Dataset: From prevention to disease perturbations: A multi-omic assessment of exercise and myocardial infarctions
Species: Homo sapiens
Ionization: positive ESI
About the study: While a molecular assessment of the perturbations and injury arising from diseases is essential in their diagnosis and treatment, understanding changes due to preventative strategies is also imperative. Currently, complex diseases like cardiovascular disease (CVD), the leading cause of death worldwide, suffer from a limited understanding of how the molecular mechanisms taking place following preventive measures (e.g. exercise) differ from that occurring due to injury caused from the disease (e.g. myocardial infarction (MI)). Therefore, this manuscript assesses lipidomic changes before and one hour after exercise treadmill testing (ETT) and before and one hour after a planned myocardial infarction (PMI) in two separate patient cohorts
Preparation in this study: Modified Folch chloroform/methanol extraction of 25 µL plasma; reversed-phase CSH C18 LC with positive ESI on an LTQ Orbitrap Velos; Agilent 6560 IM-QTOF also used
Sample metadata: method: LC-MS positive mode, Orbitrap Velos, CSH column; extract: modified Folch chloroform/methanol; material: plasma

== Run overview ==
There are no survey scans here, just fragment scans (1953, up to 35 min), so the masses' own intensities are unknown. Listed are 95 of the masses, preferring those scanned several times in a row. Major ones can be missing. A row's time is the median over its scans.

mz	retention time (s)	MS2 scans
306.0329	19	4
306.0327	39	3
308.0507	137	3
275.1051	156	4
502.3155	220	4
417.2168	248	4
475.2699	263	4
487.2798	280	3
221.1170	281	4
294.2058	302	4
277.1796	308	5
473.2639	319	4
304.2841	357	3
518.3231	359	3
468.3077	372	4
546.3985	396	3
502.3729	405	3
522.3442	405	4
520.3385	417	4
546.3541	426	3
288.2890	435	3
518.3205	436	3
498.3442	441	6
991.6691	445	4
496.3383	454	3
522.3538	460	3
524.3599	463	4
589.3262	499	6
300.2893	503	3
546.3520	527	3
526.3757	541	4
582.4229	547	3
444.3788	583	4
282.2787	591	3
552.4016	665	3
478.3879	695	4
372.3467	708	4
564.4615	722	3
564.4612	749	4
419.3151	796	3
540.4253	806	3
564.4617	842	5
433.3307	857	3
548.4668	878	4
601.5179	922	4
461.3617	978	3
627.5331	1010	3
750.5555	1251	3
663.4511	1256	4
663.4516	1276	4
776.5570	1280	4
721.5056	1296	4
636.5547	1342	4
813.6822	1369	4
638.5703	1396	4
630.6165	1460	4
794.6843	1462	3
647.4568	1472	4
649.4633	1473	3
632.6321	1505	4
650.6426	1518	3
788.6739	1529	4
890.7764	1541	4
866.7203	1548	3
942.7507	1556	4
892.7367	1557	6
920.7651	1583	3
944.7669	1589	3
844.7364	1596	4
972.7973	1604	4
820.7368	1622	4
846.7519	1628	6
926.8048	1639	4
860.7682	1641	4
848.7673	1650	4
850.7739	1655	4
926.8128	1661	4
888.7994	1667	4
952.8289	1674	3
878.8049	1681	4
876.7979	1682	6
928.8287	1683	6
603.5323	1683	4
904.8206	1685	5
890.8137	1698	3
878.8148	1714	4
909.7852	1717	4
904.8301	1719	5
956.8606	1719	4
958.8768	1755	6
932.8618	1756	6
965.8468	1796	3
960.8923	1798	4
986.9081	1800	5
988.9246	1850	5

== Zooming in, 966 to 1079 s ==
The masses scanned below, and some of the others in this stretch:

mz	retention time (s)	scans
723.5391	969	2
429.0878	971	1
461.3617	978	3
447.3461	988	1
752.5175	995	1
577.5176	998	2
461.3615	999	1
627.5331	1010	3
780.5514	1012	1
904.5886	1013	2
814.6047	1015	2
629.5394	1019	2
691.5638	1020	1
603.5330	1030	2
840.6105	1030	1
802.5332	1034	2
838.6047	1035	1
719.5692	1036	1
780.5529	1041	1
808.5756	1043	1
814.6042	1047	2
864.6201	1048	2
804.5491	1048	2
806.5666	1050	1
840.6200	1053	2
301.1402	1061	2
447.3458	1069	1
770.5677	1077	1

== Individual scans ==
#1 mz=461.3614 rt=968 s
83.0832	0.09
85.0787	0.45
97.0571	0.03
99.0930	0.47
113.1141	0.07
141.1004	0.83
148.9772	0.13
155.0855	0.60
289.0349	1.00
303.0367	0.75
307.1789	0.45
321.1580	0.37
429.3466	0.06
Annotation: Ion formula C29H49O4+; adduct and structure open. This scan alone may not settle the call. Much of the strong signal is not assigned to this ion.

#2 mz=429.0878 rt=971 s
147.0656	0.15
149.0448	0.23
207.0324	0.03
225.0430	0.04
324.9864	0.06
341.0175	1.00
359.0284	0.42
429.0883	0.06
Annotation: Likely siloxane background ion. Estimated probability 0.95.

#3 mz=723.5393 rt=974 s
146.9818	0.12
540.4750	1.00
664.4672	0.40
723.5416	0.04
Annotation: Tentatively the lipid SM 34:2;O2 (C39H77N2O6P, [M+Na]+). Estimated probability 0.55.
Fragment ions: 723.5416 precursor; 664.4672 C36H68NNaO6P+ loss of C3H9N; 146.9818 C2H5NaO4P+

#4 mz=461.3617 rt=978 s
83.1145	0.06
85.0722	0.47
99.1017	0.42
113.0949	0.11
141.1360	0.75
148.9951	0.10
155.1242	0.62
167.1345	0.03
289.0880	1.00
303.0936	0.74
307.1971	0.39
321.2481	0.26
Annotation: Ion formula C29H49O4+; adduct and structure open. This scan alone may not settle the call. Much of the strong signal is not assigned to this ion.

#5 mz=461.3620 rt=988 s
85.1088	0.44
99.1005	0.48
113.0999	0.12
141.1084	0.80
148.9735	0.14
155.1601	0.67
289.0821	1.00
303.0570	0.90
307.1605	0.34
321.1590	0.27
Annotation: Ion formula C29H49O4+; adduct and structure open. This scan alone may not settle the call. Much of the strong signal is not assigned to this ion.

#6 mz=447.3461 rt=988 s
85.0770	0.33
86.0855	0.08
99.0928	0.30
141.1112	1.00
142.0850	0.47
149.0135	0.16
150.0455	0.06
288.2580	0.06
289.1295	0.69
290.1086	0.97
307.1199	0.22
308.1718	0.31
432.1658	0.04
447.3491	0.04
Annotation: Ion formula probably C28H47O4+. This scan alone may not settle the call. Much of the strong signal is not assigned to this ion.

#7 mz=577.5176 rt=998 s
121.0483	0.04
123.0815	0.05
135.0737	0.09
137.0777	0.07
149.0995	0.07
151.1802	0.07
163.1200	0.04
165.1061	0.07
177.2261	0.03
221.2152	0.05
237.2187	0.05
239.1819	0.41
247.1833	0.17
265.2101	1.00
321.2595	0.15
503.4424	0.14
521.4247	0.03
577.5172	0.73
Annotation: Ion formula probably C37H69O4+. This scan alone may not settle the call. Much of the strong signal is not assigned to this ion.

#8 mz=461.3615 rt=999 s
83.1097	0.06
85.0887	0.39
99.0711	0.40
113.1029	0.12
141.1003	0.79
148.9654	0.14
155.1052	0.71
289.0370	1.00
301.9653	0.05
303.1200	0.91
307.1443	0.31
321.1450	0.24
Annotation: Ion formula C29H49O4+; adduct and structure open. This scan alone may not settle the call. Much of the strong signal is not assigned to this ion.

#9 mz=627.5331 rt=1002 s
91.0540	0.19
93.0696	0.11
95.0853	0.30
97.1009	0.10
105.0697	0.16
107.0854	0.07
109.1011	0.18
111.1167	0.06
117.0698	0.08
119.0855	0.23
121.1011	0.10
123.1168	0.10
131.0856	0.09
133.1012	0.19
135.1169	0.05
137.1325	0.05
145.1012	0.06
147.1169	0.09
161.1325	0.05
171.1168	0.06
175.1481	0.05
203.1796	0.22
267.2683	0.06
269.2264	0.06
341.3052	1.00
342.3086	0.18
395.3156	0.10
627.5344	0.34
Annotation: Ion formula probably C41H71O4+.
Fragment ions: 627.5344 precursor; 395.3156 C24H43O4+; 341.3052 C21H41O3+; 269.2264 C20H29+; 267.2683 C18H35O+; 203.1796 C15H23+; 175.1481 C13H19+; 171.1168 C13H15+; 161.1325 C12H17+; 147.1169 C11H15+; 145.1012 C11H13+; 137.1325 C10H17+; 135.1169 C10H15+; 133.1012 C10H13+; 131.0856 C10H11+; 123.1168 C9H15+; 121.1011 C9H13+; 119.0855 C9H11+; 117.0698 C9H9+; 111.1167 C8H15+; 109.1011 C8H13+; 107.0854 C8H11+; 105.0697 C8H9+; 97.1009 C7H13+; 95.0853 C7H11+; 93.0696 C7H9+; 91.0540 C7H7+

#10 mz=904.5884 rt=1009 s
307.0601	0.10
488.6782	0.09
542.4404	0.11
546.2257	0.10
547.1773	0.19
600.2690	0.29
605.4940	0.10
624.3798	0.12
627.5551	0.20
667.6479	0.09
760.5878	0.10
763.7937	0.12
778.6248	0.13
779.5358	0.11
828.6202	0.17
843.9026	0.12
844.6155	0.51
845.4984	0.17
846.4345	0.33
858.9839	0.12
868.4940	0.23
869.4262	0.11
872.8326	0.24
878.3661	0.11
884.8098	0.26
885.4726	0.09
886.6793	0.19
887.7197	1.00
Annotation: Ion formula probably C47H87NO13P+. Much of the strong signal is not assigned to this ion.

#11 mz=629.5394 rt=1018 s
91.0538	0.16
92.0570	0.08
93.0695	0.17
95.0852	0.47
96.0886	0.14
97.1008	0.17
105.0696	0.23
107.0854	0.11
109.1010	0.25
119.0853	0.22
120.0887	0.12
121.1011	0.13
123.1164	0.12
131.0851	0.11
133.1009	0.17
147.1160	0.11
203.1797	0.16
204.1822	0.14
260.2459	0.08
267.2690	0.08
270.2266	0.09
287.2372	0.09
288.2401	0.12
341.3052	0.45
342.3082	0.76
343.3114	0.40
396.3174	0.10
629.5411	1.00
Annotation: Ion formula probably C41H71O4+. Estimated probability 0.83. Likely class: Glycerolipids. The selected precursor is its M+2 isotope peak.

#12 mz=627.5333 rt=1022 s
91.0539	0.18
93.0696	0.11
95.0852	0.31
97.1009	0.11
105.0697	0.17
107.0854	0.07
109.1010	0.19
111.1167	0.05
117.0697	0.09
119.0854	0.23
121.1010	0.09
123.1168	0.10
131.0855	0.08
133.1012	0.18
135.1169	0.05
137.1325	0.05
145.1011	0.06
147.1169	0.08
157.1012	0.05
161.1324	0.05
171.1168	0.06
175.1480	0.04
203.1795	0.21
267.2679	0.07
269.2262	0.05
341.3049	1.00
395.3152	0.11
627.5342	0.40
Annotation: Ion formula probably C41H71O4+.
Fragment ions: 627.5342 precursor; 395.3152 C24H43O4+; 341.3049 C21H41O3+; 269.2262 C20H29+; 267.2679 C18H35O+; 203.1795 C15H23+; 175.1480 C13H19+; 171.1168 C13H15+; 161.1324 C12H17+; 157.1012 C12H13+; 147.1169 C11H15+; 145.1011 C11H13+; 137.1325 C10H17+; 135.1169 C10H15+; 133.1012 C10H13+; 131.0855 C10H11+; 123.1168 C9H15+; 121.1010 C9H13+; 119.0854 C9H11+; 117.0697 C9H9+; 111.1167 C8H15+; 109.1010 C8H13+; 107.0854 C8H11+; 105.0697 C8H9+; 97.1009 C7H13+; 95.0852 C7H11+; 93.0696 C7H9+; 91.0539 C7H7+

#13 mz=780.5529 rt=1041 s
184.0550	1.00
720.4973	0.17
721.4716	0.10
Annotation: Ion formula probably C44H79NO8P+. Much of the strong signal is not assigned to this ion.

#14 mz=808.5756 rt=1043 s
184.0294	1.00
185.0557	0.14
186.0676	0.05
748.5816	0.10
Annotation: Ion formula probably C46H81NO8P+. The selected precursor is its M+2 isotope peak.

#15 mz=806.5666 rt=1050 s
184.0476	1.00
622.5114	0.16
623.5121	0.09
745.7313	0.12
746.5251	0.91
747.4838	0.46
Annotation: Ion formula probably C46H81NO8P+.

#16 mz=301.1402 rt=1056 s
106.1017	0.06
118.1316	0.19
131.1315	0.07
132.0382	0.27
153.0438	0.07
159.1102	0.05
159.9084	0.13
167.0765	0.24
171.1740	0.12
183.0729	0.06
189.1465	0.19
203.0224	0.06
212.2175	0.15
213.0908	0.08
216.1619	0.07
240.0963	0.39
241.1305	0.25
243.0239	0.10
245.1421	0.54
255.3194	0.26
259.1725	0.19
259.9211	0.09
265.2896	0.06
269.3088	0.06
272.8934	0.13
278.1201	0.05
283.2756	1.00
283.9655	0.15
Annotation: Ion formula probably C16H22NaO4+. This scan alone may not settle the call.

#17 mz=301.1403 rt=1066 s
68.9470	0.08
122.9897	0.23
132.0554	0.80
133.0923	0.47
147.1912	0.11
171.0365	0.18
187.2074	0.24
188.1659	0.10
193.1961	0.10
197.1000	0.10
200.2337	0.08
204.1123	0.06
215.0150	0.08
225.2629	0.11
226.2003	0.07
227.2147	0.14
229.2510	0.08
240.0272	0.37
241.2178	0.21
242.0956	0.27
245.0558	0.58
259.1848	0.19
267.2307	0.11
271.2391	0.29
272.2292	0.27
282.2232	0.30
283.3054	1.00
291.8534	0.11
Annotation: Ion formula probably C16H22NaO4+. This scan alone may not settle the call.

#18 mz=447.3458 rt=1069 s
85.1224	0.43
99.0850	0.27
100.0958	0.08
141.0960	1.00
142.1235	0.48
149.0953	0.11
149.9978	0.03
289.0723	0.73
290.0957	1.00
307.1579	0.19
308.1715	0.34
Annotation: Ion formula probably C28H47O4+. Much of the strong signal is not assigned to this ion.

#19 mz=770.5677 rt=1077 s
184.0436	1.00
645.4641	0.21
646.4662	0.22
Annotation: Ion formula probably C43H81NO8P+. Estimated probability 0.84. Likely class: Glycerophospholipids.

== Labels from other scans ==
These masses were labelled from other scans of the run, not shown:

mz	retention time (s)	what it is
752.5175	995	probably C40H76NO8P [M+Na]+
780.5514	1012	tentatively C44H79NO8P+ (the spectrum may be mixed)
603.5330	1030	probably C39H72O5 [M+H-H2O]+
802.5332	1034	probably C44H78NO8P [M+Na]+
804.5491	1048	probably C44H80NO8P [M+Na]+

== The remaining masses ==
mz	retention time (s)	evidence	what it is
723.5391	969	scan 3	tentatively SM 34:2;O2, C39H77N2O6P [M+Na]+
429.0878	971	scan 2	probably a siloxane background ion
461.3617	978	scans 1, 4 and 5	probably C29H49O4+ (the spectrum may be mixed)
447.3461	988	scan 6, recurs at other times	tentatively C28H47O4+ (the spectrum may be mixed) (perhaps background, or a peak's tail)
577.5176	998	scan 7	tentatively C37H69O4+ (the spectrum may be mixed)
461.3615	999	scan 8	probably C29H49O4+ (the spectrum may be mixed)
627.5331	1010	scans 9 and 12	tentatively C41H71O4+
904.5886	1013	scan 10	tentatively C47H87NO13P+ (the spectrum may be mixed)
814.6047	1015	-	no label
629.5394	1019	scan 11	perhaps an isotope peak of C41H71O4+
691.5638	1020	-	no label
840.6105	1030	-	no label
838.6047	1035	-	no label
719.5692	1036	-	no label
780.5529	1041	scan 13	tentatively C44H79NO8P+ (the spectrum may be mixed)
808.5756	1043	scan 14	perhaps an isotope peak of C46H81NO8P+
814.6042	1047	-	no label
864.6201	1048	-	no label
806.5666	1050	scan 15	tentatively C46H81NO8P+
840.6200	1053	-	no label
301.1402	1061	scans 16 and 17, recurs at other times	tentatively C16H22NaO4+ (perhaps background, or a peak's tail)
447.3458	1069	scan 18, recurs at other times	tentatively C28H47O4+ (the spectrum may be mixed) (perhaps background, or a peak's tail)
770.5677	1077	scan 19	tentatively C43H81NO8P+